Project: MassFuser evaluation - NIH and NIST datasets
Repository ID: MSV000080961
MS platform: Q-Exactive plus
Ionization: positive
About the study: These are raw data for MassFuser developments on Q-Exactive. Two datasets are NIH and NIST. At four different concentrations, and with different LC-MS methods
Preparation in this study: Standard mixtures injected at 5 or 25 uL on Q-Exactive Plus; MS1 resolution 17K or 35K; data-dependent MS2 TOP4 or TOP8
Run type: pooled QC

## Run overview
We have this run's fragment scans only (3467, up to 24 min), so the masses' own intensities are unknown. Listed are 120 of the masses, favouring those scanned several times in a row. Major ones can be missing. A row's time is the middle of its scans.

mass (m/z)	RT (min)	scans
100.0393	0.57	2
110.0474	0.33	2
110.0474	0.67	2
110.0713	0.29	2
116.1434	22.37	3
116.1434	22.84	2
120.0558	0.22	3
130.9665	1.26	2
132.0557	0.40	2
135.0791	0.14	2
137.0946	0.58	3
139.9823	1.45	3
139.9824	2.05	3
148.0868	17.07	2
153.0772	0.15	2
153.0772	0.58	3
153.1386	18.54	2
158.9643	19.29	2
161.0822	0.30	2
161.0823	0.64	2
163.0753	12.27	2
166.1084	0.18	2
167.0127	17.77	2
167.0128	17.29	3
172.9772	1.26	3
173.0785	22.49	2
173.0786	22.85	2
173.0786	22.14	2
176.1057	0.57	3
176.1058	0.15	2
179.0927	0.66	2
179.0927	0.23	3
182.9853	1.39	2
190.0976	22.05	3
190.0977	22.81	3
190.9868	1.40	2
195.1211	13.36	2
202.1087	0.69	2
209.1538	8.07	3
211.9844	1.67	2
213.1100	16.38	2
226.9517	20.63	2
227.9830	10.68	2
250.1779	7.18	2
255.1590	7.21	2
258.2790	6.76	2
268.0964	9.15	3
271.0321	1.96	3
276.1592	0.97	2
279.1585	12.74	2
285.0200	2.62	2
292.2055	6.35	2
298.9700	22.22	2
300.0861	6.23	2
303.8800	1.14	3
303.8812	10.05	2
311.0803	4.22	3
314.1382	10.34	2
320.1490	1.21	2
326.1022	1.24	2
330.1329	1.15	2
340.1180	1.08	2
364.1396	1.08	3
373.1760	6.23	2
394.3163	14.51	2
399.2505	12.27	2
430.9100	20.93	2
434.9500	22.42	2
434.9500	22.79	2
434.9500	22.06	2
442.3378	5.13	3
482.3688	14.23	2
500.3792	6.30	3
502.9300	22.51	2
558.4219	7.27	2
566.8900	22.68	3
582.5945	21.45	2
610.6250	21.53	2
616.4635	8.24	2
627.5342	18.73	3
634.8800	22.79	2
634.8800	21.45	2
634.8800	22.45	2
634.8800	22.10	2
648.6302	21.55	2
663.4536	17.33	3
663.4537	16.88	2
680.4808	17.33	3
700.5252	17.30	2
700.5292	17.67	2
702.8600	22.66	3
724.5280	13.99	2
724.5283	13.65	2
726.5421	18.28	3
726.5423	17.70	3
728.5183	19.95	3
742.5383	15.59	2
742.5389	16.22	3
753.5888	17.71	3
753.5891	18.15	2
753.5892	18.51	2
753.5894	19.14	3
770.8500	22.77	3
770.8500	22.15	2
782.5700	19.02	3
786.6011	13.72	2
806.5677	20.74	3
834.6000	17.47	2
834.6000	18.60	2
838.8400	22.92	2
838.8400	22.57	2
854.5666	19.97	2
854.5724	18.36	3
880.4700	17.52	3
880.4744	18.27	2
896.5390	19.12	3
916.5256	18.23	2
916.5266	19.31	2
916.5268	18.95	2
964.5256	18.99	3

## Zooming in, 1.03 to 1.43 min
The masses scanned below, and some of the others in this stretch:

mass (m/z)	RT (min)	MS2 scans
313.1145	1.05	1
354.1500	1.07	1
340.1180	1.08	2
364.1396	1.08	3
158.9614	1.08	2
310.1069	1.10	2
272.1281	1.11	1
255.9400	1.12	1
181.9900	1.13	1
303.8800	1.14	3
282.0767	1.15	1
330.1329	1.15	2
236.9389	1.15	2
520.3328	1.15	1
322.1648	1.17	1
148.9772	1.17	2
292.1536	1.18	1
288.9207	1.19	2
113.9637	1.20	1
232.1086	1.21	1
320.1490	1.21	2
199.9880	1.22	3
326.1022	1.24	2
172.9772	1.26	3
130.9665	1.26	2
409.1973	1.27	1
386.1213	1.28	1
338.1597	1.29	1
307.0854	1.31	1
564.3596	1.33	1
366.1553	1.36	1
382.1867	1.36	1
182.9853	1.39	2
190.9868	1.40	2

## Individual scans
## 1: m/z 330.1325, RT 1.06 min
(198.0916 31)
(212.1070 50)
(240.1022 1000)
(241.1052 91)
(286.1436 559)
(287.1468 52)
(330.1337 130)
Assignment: Likely formula C18H19NO5 ([M+H]+, ion C18H20NO5+). (p = 0.74).
Fragment ions:
m/z 330.1337 C18H20NO5+ precursor
m/z 286.1436 C17H20NO3+
m/z 240.1022 C15H14NO2+
m/z 212.1070 C14H14NO+

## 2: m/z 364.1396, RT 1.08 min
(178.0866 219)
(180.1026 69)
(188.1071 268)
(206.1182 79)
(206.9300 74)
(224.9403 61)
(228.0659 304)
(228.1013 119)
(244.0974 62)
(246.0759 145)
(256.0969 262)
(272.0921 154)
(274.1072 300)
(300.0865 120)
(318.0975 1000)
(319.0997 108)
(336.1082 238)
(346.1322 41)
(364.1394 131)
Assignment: Likely formula C18H21NO7 ([M+H]+, ion C18H22NO7+). (p = 0.93).
Fragment ions:
m/z 364.1394 C18H22NO7+ precursor
m/z 336.1082 C16H18NO7+
m/z 318.0975 C16H16NO6+
m/z 300.0865 C16H14NO5+
m/z 274.1072 C15H16NO4+
m/z 272.0921 C15H14NO4+
m/z 256.0969 C15H14NO3+
m/z 246.0759 C13H12NO4+
m/z 244.0974 C14H14NO3+
m/z 228.1013 C14H14NO2+
m/z 228.0659 C13H10NO3+
m/z 206.1182 C12H16NO2+
m/z 188.1071 C12H14NO+
m/z 180.1026 C10H14NO2+
m/z 178.0866 C10H12NO2+

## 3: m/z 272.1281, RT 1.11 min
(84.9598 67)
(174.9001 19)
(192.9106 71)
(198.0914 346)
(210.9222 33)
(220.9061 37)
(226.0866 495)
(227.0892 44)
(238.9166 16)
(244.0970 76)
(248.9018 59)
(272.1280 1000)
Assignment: Likely formula C16H17NO3 ([M+H]+, ion C16H18NO3+). (p = 0.75).
Fragment ions:
m/z 272.1280 C16H18NO3+ precursor
m/z 244.0970 C14H14NO3+
m/z 226.0866 C14H12NO2+
m/z 198.0914 C13H12NO+

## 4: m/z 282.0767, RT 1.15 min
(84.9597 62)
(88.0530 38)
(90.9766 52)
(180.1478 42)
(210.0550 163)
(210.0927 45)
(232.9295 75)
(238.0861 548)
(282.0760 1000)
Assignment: Likely formula C16H11NO4 ([M+H]+, ion C16H12NO4+). (p = 0.78).
Fragment ions:
m/z 282.0760 C16H12NO4+ precursor
m/z 238.0861 C15H12NO2+
m/z 210.0927 C14H12NO+
m/z 210.0550 C13H8NO2+

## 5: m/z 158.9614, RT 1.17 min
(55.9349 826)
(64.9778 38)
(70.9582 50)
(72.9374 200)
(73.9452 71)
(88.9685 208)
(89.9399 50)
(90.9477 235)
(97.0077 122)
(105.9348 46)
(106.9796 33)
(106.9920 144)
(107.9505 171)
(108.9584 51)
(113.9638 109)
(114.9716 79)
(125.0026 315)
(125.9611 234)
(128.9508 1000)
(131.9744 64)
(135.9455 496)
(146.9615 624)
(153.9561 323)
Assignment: Likely salt cluster ion. (p = 0.80)

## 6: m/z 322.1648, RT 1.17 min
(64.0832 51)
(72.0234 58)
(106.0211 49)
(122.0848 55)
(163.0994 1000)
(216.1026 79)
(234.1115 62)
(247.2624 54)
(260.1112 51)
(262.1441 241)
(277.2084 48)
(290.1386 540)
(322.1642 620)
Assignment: Ion formula C17H24NO5+; adduct and structure open. (p = 0.94).
Fragment ions:
m/z 322.1642 C17H24NO5+ precursor
m/z 290.1386 C16H20NO4+
m/z 262.1441 C15H20NO3+
m/z 234.1115 C13H16NO3+
m/z 216.1026 C13H14NO2+
m/z 163.0994 C10H13NO+•

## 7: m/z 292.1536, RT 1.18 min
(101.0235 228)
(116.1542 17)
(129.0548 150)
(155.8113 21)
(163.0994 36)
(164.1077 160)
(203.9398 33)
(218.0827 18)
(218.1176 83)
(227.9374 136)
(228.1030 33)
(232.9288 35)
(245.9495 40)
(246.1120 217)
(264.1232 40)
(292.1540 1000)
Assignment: Likely formula C16H21NO4 ([M+H]+, ion C16H22NO4+). (p = 0.92).
Fragment ions:
m/z 292.1540 C16H22NO4+ precursor
m/z 264.1232 C14H18NO4+
m/z 246.1120 C14H16NO3+
m/z 228.1030 C14H14NO2+
m/z 218.1176 C13H16NO2+
m/z 218.0827 C12H12NO3+
m/z 164.1077 C10H14NO+
m/z 163.0994 C10H13NO+•
m/z 129.0548 C6H9O3+
m/z 101.0235 C4H5O3+
Chance of each structure for C16H21NO4 [M+H]+:
CCOC(=O)CCC(=O)N1CCCc2cc(OC)ccc21: 0.16
none of these: 0.84

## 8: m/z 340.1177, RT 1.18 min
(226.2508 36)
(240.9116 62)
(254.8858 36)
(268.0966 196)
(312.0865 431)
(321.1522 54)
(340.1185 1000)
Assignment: Tentative composition C19H18NO5+. (p = 0.86).
Fragment ions:
m/z 340.1185 C19H18NO5+ precursor
m/z 312.0865 C17H14NO5+
m/z 268.0966 C16H14NO3+

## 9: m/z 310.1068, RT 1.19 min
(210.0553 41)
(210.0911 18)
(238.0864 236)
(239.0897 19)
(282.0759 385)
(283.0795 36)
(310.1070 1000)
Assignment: Tentative composition C18H16NO4+. (p = 0.58).
Fragment ions:
m/z 310.1070 C18H16NO4+ precursor
m/z 282.0759 C16H12NO4+
m/z 238.0864 C15H12NO2+
m/z 210.0911 C14H12NO+
m/z 210.0553 C13H8NO2+

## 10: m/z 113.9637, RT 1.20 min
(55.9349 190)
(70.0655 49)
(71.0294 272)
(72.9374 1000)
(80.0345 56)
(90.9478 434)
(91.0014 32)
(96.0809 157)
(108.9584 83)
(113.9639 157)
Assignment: Reads as iron adduct ion (FeC2H4NO+). (p = 0.97)

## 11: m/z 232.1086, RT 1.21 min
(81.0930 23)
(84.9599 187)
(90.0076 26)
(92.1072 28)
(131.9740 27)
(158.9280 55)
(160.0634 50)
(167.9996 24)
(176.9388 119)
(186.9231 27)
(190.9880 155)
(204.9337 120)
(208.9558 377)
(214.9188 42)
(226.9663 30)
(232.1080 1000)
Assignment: Likely inorganic or metal-containing ion. (p = 0.80)

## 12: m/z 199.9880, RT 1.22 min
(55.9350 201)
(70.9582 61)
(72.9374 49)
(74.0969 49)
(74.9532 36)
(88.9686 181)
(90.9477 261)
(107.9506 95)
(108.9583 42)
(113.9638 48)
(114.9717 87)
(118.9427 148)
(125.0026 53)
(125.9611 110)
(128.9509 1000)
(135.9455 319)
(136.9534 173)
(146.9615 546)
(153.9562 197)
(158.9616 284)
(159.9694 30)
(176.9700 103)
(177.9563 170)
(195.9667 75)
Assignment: Likely inorganic or metal-containing ion. (p = 0.80)

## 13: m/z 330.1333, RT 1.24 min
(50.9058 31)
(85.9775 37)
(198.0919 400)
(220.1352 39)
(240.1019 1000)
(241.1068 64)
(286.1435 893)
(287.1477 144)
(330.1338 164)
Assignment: Likely formula C18H19NO5 ([M+H]+, ion C18H20NO5+). (p = 0.73).
Fragment ions:
m/z 330.1338 C18H20NO5+ precursor
m/z 286.1435 C17H20NO3+
m/z 240.1019 C15H14NO2+
m/z 198.0919 C13H12NO+

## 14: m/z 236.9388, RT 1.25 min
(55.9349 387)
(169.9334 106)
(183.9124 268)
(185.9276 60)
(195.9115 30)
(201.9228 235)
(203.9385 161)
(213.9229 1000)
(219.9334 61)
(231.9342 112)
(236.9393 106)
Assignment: Likely inorganic or metal-containing ion. (p = 0.80)

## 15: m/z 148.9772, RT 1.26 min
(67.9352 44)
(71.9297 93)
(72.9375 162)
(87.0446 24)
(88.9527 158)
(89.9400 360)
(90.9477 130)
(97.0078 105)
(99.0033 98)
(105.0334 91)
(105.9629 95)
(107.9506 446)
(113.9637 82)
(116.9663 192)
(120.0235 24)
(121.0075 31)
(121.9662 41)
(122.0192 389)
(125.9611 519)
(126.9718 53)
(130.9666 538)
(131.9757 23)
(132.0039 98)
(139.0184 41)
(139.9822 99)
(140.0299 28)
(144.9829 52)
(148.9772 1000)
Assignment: Likely inorganic or metal-containing ion. (p = 0.80)

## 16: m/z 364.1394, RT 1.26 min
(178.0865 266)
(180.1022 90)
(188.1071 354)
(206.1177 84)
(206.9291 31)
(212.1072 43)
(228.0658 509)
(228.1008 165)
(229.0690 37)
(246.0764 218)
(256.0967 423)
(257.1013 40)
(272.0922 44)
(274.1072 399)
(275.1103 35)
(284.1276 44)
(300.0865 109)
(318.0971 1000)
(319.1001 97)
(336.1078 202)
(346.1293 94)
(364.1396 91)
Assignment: Likely formula C18H21NO7 ([M+H]+, ion C18H22NO7+). (p = 0.94).
Fragment ions:
m/z 364.1396 C18H22NO7+ precursor
m/z 346.1293 C18H20NO6+
m/z 336.1078 C16H18NO7+
m/z 318.0971 C16H16NO6+
m/z 300.0865 C16H14NO5+
m/z 284.1276 C17H18NO3+
m/z 274.1072 C15H16NO4+
m/z 272.0922 C15H14NO4+
m/z 256.0967 C15H14NO3+
m/z 246.0764 C13H12NO4+
m/z 228.1008 C14H14NO2+
m/z 228.0658 C13H10NO3+
m/z 212.1072 C14H14NO+
m/z 206.1177 C12H16NO2+
m/z 188.1071 C12H14NO+
m/z 180.1022 C10H14NO2+
m/z 178.0865 C10H12NO2+

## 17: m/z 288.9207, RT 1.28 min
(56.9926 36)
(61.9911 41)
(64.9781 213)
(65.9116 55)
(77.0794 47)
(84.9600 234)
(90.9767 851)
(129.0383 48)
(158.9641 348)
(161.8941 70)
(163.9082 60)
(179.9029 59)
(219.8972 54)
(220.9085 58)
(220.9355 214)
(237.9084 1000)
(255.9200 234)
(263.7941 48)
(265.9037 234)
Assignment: Likely inorganic or metal-containing ion. (p = 0.80)

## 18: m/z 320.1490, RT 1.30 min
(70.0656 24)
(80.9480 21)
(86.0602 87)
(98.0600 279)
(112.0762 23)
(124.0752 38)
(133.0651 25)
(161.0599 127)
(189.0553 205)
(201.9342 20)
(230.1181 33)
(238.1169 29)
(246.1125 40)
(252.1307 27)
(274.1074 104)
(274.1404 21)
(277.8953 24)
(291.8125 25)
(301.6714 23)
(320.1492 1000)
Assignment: Tentative composition C17H22NO5+. (p = 0.79).
Fragment ions:
m/z 320.1492 C17H22NO5+ precursor
m/z 274.1074 C15H16NO4+
m/z 246.1125 C14H16NO3+
m/z 230.1181 C14H16NO2+
m/z 189.0553 C11H9O3+
m/z 161.0599 C10H9O2+
m/z 133.0651 C9H9O+
m/z 124.0752 C7H10NO+
m/z 112.0762 C6H10NO+
m/z 98.0600 C5H8NO+
m/z 86.0602 C4H8NO+
m/z 70.0656 C4H8N+

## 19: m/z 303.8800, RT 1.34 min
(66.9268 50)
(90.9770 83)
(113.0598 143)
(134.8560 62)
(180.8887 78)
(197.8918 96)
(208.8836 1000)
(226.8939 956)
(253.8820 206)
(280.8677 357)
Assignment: Likely inorganic or metal-containing ion. (p = 0.80)

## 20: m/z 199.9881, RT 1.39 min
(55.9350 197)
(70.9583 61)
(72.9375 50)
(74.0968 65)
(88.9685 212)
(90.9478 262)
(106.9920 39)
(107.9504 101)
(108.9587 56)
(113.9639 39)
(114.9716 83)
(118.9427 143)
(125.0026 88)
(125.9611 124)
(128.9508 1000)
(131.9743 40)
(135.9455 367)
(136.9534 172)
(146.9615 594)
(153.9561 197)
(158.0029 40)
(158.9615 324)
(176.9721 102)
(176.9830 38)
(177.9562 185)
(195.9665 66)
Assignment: Likely inorganic or metal-containing ion. (p = 0.80)

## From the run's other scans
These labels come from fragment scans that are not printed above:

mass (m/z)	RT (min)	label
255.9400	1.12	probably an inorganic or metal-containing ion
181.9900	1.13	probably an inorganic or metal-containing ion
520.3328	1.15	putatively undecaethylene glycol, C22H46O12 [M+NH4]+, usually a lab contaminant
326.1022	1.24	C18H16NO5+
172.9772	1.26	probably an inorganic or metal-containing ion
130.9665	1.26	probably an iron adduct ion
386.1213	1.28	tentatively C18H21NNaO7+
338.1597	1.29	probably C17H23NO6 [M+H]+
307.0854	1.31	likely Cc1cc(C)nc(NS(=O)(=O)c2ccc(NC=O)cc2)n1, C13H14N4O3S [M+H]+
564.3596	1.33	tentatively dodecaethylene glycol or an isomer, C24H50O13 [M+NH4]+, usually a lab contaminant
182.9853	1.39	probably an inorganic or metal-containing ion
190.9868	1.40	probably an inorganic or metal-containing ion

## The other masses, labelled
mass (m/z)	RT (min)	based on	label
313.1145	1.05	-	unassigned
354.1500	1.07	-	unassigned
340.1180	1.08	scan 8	tentatively C19H18NO5+
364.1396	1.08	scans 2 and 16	probably C18H21NO7 [M+H]+
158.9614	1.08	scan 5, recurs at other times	probably a salt cluster ion (perhaps background, or a peak's tail)
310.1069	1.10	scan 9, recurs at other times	tentatively C18H16NO4+ (perhaps background, or a peak's tail)
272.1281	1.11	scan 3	probably C16H17NO3 [M+H]+
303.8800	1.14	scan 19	probably an inorganic or metal-containing ion
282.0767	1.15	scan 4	probably C16H11NO4 [M+H]+
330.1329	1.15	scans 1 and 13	probably C18H19NO5 [M+H]+
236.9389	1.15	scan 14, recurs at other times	probably an inorganic or metal-containing ion (perhaps background, or a peak's tail)
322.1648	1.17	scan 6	C17H24NO5+
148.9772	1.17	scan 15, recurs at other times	probably an inorganic or metal-containing ion (perhaps background, or a peak's tail)
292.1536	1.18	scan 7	probably C16H21NO4 [M+H]+
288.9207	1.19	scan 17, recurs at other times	probably an inorganic or metal-containing ion (perhaps background, or a peak's tail)
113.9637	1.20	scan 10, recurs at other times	probably an iron adduct ion (perhaps background, or a peak's tail)
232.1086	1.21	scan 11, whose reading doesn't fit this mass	unassigned
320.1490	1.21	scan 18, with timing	probably [M+H-H2O]+ of the molecule that gives 338.1597 (C17H23NO6)
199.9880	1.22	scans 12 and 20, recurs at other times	probably an inorganic or metal-containing ion (perhaps background, or a peak's tail)
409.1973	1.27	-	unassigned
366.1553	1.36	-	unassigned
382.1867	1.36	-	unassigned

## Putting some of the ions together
- At 1.29 min, 2 masses probably come from one molecule, C17H23NO6: 338.1597 [M+H]+ and 320.1490 [M+H-H2O]+.